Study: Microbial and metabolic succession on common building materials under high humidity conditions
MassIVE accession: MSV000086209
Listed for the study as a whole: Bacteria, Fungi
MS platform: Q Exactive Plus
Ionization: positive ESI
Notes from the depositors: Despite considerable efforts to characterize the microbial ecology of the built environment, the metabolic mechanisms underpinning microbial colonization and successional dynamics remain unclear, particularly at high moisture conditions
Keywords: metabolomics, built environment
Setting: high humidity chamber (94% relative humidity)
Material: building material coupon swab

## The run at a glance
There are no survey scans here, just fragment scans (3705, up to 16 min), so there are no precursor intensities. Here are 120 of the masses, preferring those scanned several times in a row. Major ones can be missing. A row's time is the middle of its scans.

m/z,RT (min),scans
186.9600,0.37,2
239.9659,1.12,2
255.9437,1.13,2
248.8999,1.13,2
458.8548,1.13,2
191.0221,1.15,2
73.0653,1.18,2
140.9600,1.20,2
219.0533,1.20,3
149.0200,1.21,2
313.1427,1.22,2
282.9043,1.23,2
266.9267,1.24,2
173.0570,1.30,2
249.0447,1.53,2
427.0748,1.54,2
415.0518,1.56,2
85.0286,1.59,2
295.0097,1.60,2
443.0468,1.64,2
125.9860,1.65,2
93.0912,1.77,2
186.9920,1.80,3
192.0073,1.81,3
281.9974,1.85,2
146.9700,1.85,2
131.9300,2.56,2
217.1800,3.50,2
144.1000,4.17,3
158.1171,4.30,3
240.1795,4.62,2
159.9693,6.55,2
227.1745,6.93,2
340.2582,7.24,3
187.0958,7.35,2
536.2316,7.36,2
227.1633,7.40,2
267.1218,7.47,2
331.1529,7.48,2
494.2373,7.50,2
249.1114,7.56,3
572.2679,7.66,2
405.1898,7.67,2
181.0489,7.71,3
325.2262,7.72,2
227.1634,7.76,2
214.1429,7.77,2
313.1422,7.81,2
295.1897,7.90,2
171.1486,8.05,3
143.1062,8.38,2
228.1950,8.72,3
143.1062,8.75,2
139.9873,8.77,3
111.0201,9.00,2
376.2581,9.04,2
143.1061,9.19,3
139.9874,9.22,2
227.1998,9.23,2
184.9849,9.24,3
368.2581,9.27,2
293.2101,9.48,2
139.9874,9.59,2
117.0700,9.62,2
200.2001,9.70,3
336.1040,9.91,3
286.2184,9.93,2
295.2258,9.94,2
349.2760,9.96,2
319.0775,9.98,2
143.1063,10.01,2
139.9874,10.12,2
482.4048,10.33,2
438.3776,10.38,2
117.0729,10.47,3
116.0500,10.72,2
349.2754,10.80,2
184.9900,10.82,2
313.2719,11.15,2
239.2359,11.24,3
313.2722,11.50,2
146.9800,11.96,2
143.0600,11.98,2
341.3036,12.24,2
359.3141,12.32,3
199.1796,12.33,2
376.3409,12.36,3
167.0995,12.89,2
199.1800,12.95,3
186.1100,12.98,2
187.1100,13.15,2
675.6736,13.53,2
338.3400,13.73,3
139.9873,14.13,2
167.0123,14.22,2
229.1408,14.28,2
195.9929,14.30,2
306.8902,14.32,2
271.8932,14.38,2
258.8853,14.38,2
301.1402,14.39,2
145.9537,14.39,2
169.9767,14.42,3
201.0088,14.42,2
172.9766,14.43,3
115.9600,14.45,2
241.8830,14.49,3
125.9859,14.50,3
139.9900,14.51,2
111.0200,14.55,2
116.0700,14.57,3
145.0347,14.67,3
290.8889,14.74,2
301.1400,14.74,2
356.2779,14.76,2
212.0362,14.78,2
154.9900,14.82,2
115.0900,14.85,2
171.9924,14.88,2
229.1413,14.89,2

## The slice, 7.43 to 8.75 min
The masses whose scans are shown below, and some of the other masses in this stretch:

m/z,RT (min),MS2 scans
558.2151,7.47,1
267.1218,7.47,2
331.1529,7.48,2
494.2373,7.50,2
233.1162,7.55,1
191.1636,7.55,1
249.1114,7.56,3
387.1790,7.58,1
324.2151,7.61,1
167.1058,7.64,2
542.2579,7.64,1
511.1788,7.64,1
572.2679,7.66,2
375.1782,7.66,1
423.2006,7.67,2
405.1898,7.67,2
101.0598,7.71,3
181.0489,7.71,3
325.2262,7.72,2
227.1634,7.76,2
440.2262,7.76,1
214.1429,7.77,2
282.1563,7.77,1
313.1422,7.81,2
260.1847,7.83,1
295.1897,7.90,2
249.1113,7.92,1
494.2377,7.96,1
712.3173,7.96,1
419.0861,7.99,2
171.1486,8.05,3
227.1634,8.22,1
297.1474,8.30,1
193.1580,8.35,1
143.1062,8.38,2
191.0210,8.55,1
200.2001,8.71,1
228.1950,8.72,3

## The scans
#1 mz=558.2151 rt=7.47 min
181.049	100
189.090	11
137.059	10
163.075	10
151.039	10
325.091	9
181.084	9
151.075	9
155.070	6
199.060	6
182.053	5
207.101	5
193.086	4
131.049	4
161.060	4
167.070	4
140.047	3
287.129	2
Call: Composition C23H37NNaO13+; not identified further. This ion alone may not settle the call. Confidence 0.97.
Fragment ions:
m/z 207.101 C12H15O3+
m/z 199.060 C9H11O5+
m/z 193.086 C11H13O3+
m/z 189.090 C12H13O2+
m/z 181.084 C8H14NaO3+
m/z 181.049 C9H9O4+
m/z 163.075 C10H11O2+
m/z 155.070 C8H11O3+
m/z 151.075 C9H11O2+
m/z 151.039 C8H7O3+
m/z 137.059 C8H9O2+

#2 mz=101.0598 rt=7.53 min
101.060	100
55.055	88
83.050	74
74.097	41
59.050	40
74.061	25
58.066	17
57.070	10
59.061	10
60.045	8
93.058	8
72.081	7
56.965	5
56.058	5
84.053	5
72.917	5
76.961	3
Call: Likely 5-valerolactone, O=C1CCCCO1 or a close isomer (C5H8O2, [M+H]+). Confidence 0.72.
Fragment ions:
m/z 101.060 C5H9O2+ precursor
m/z 83.050 C5H7O+ (loss of H2O)
m/z 59.050 C3H7O+ (loss of C2H2O)
m/z 57.070 C4H9+ (loss of CO2)
m/z 55.055 C4H7+ (loss of CH2O2)
Chance of each structure for C5H8O2 [M+H]+:
5-valerolactone, O=C1CCCCO1 (0.48)
pent-3-enoic acid, CC=CCC(=O)O (0.05)
Gamma-Valerolactone, CC1CCC(=O)O1 (0.05)
3,3-Dimethylacrylic acid, CC(C)=CC(=O)O (0.05)
something else (0.37)

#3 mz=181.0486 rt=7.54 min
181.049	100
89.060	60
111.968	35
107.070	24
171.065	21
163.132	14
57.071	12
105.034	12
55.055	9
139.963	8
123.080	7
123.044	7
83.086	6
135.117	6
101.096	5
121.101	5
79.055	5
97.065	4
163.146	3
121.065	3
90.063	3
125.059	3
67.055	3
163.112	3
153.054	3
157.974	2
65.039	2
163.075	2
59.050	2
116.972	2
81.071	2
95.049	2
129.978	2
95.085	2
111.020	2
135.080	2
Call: Tentative composition C9H9O4+.

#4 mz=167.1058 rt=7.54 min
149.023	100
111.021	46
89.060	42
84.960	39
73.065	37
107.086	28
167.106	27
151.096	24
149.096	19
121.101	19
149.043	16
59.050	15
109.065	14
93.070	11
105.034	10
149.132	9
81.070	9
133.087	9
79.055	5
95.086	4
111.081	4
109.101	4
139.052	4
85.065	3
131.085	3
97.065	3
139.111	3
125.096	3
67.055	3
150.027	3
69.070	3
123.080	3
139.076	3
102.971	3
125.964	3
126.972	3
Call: Likely formula C10H14O2 ([M+H]+, ion C10H15O2+).

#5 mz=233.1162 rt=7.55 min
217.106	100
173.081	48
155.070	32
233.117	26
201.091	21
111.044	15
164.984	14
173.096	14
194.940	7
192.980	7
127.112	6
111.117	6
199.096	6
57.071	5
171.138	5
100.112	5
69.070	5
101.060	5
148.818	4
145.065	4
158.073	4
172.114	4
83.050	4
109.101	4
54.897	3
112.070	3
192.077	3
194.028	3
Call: Tentative composition C14H17O3+. This scan alone may not settle the call. Some main peaks are unassigned, so the spectrum may be mixed.

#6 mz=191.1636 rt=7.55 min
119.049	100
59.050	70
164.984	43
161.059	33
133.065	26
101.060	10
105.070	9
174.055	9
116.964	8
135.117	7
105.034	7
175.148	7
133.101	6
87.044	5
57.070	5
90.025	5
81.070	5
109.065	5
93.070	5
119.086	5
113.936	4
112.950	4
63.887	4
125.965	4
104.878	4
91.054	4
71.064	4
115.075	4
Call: Tentative composition C10H23O3+. Some main peaks are unassigned, so the spectrum may be mixed.

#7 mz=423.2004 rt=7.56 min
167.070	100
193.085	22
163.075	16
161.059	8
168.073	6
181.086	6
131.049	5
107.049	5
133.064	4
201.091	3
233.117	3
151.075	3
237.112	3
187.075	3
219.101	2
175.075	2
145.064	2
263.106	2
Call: Tentatively 5,5'-Dimethoxysecoisolariciresinol, COc1cc(CC(CO)C(CO)Cc2cc(OC)c(O)c(OC)c2)cc(OC)c1O (C22H30O8, [M+H]+). Confidence 0.56. Likely class: Dibenzylbutane lignans.
Fragment ions:
m/z 193.085 C11H13O3+
m/z 181.086 C10H13O3+
m/z 167.070 C9H11O3+
m/z 163.075 C10H11O2+
m/z 161.059 C10H9O2+
m/z 133.064 C9H9O+
m/z 131.049 C9H7O+
m/z 107.049 C7H7O+
Chance of each structure for C22H30O8 [M+H]+:
5,5'-Dimethoxysecoisolariciresinol, COc1cc(CC(CO)C(CO)Cc2cc(OC)c(O)c(OC)c2)cc(OC)c1O (0.56)
COc1cc(CC(O)C(O)CC(O)CCc2cc(OC)c(O)c(OC)c2)ccc1O (0.04)
something else (0.40)

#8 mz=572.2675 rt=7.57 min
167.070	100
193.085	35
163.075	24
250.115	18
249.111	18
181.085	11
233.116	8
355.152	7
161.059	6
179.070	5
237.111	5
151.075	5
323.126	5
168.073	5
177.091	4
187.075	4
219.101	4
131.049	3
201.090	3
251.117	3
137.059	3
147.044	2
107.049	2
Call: Tentatively Ssioriside, COc1cc(CC(CO)C(COC2OCC(O)C(O)C2O)Cc2cc(OC)c(O)c(OC)c2)cc(OC)c1O or a related isomer (C27H38O12, [M+NH4]+). Confidence 0.68. Likely class: Lignan glycosides.
Fragment ions:
m/z 249.111 C14H17O4+
m/z 237.111 C13H17O4+
m/z 233.116 C14H17O3+
m/z 193.085 C11H13O3+
m/z 181.085 C10H13O3+
m/z 179.070 C10H11O3+
m/z 177.091 C11H13O2+
m/z 167.070 C9H11O3+
m/z 163.075 C10H11O2+
m/z 161.059 C10H9O2+
m/z 151.075 C9H11O2+

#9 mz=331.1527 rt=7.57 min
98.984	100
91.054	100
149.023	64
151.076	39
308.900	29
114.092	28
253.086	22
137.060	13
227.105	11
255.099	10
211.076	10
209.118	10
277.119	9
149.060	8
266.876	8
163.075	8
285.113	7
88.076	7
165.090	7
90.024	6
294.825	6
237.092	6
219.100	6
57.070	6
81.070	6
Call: Likely formula C19H22O5 ([M+H]+, ion C19H23O5+). Confidence 0.85.
Fragment ions:
m/z 285.113 C17H17O4+ (loss of C2H6O)
m/z 255.099 C16H15O3+ (loss of C3H8O2)
m/z 253.086 C16H13O3+
m/z 237.092 C16H13O2+
m/z 227.105 C15H15O2+
m/z 219.100 C13H15O3+
m/z 211.076 C14H11O2+
m/z 209.118 C12H17O3+
m/z 165.090 C10H13O2+
m/z 163.075 C10H11O2+
m/z 151.076 C9H11O2+
m/z 149.060 C9H9O2+
m/z 149.023 C8H5O3+
m/z 137.060 C8H9O2+
m/z 91.054 C7H7+
m/z 81.070 C6H9+
m/z 57.070 C4H9+

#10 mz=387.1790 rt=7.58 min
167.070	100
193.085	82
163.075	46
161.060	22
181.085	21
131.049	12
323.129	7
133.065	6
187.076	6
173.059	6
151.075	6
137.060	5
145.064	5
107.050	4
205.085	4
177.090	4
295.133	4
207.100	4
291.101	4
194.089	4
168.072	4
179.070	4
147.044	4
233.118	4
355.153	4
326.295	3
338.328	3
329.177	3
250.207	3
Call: Composition C22H27O6+; not identified further. Confidence 0.95.
Fragment ions:
m/z 323.129 C20H19O4+
m/z 295.133 C19H19O3+ (loss of C3H8O3)
m/z 291.101 C19H15O3+
m/z 207.100 C12H15O3+
m/z 205.085 C12H13O3+
m/z 193.085 C11H13O3+
m/z 187.076 C12H11O2+
m/z 181.085 C10H13O3+
m/z 177.090 C11H13O2+
m/z 173.059 C11H9O2+
m/z 167.070 C9H11O3+
m/z 163.075 C10H11O2+
m/z 161.060 C10H9O2+
m/z 151.075 C9H11O2+
m/z 145.064 C10H9O+
m/z 137.060 C8H9O2+
m/z 133.065 C9H9O+
m/z 131.049 C9H7O+
m/z 107.050 C7H7O+
Chance of each structure for C22H28O7 [M+H-H2O]+:
COCC=Cc1ccc(OC(CO)Cc2cc(OC)c(O)c(OC)c2)c(OC)c1 (in silico) (0.12)
COCC=Cc1ccc(OC(COC)C(O)c2ccc(O)c(OC)c2)c(OC)c1 (0.08)
something else (0.80)

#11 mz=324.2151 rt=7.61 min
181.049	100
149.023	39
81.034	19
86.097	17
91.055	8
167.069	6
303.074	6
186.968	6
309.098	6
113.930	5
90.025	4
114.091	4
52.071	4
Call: Tentatively 3-(3,4-dihydroxyphenyl)-2-(nonylamino)propanoic acid, CCCCCCCCCNC(Cc1ccc(O)c(O)c1)C(=O)O or a related isomer (C18H29NO4, [M+H]+). Confidence 0.70.
Fragment ions:
m/z 181.049 C9H9O4+
m/z 149.023 C8H5O3+
m/z 114.091 C6H12NO+
m/z 91.055 C7H7+
m/z 86.097 C5H12N+
m/z 81.034 C5H5O+
Chance of each structure for C18H29NO4 [M+H]+:
3-(3,4-dihydroxyphenyl)-2-(nonylamino)propanoic acid, CCCCCCCCCNC(Cc1ccc(O)c(O)c1)C(=O)O (0.37)
CCCCCCCC(C)NC(Cc1ccc(O)c(O)c1)C(=O)O (0.12)
something else (0.51)

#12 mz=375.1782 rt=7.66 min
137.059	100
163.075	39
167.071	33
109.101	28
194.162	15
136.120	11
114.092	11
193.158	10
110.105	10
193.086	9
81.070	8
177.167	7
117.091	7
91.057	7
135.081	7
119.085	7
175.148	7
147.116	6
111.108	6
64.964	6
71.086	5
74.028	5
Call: Tentative composition C21H27O6+. Confidence 0.70.
Fragment ions:
m/z 193.158 C13H21O+
m/z 193.086 C11H13O3+
m/z 175.148 C13H19+
m/z 167.071 C9H11O3+
m/z 163.075 C10H11O2+
m/z 147.116 C11H15+
m/z 137.059 C8H9O2+
m/z 135.081 C9H11O+
m/z 119.085 C9H11+
m/z 117.091 C6H13O2+
m/z 109.101 C8H13+
m/z 81.070 C6H9+
m/z 71.086 C5H11+
Chance of each structure for C21H28O7 [M+H-H2O]+:
COc1cc(CC(CO)C(CO)Cc2cc(OC)c(O)c(OC)c2)ccc1O (0.13)
something else (0.87)

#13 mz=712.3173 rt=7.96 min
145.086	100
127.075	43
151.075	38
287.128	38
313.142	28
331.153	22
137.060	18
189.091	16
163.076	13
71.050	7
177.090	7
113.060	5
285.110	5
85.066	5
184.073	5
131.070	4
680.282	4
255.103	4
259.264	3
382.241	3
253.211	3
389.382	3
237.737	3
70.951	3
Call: Tentative composition C34H50NO15+. Confidence 0.77.
Fragment ions:
m/z 331.153 C19H23O5+
m/z 313.142 C19H21O4+
m/z 287.128 C17H19O4+
m/z 285.110 C17H17O4+
m/z 189.091 C12H13O2+
m/z 177.090 C11H13O2+
m/z 163.076 C10H11O2+
m/z 151.075 C9H11O2+
m/z 145.086 C7H13O3+
m/z 137.060 C8H9O2+
m/z 131.070 C6H11O3+
m/z 127.075 C7H11O2+
m/z 113.060 C6H9O2+
m/z 85.066 C5H9O+
m/z 71.050 C4H7O+

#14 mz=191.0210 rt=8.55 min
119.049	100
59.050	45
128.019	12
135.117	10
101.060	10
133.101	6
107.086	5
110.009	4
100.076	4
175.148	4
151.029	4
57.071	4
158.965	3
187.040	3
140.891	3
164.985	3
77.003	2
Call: Low-mass fragments fit 59.050 C3H7O+. No formula scored well. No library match.

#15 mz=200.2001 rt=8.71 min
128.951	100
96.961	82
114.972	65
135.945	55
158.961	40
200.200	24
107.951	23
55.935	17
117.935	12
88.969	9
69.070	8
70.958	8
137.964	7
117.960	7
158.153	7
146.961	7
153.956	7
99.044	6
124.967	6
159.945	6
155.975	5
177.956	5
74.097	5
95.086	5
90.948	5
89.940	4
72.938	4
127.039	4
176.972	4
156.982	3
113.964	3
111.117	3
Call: Tentative composition C12H26NO+. Some main peaks are unassigned, so the spectrum may be mixed.

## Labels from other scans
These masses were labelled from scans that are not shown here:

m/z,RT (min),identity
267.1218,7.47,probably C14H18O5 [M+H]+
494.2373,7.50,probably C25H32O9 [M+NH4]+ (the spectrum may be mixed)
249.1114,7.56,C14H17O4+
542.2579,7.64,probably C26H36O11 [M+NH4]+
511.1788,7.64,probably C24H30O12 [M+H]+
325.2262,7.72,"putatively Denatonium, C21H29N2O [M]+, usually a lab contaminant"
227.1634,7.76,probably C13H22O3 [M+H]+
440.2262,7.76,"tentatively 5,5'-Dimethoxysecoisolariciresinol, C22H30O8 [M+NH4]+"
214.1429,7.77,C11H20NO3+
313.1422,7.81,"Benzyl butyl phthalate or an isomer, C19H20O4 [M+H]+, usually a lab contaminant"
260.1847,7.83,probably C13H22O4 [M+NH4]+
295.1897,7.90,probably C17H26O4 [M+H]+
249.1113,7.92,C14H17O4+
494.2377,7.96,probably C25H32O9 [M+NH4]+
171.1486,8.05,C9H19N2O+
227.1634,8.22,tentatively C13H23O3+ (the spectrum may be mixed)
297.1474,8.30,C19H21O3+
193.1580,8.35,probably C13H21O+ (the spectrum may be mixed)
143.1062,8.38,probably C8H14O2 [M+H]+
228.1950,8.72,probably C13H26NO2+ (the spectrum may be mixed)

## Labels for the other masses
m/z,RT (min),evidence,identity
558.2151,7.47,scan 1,probably C23H37NNaO13+
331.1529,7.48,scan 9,probably C19H22O5 [M+H]+
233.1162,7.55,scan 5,tentatively C14H17O3+ (the spectrum may be mixed)
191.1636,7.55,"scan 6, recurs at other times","tentatively C10H23O3+ (the spectrum may be mixed) (perhaps background, or a peak's tail)"
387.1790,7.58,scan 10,C22H27O6+
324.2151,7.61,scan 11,"tentatively 3-(3,4-dihydroxyphenyl)-2-(nonylamino)propanoic acid or an isomer, C18H29NO4 [M+H]+"
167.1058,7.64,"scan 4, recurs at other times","probably C10H14O2 [M+H]+ (perhaps background, or a peak's tail)"
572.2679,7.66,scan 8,"tentatively Ssioriside or an isomer, C27H38O12 [M+NH4]+"
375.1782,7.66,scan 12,tentatively C21H27O6+
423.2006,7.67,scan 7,"tentatively 5,5'-Dimethoxysecoisolariciresinol, C22H30O8 [M+H]+"
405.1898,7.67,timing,"probably [M+H-H2O]+ of the molecule that gives 423.2006 (tentatively 5,5'-Dimethoxysecoisolariciresinol)"
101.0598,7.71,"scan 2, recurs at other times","likely 5-valerolactone or an isomer, C5H8O2 [M+H]+ (perhaps background, or a peak's tail)"
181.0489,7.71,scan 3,tentatively C9H9O4+
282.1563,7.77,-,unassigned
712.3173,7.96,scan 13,tentatively C34H50NO15+
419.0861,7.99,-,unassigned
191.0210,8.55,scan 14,unassigned
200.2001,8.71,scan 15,tentatively C12H26NO+ (the spectrum may be mixed)

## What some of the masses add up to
- At 7.67 min, 2 masses probably come from one molecule, tentatively 5,5'-Dimethoxysecoisolariciresinol (C22H30O8): 423.2006 [M+H]+ and 405.1898 [M+H-H2O]+.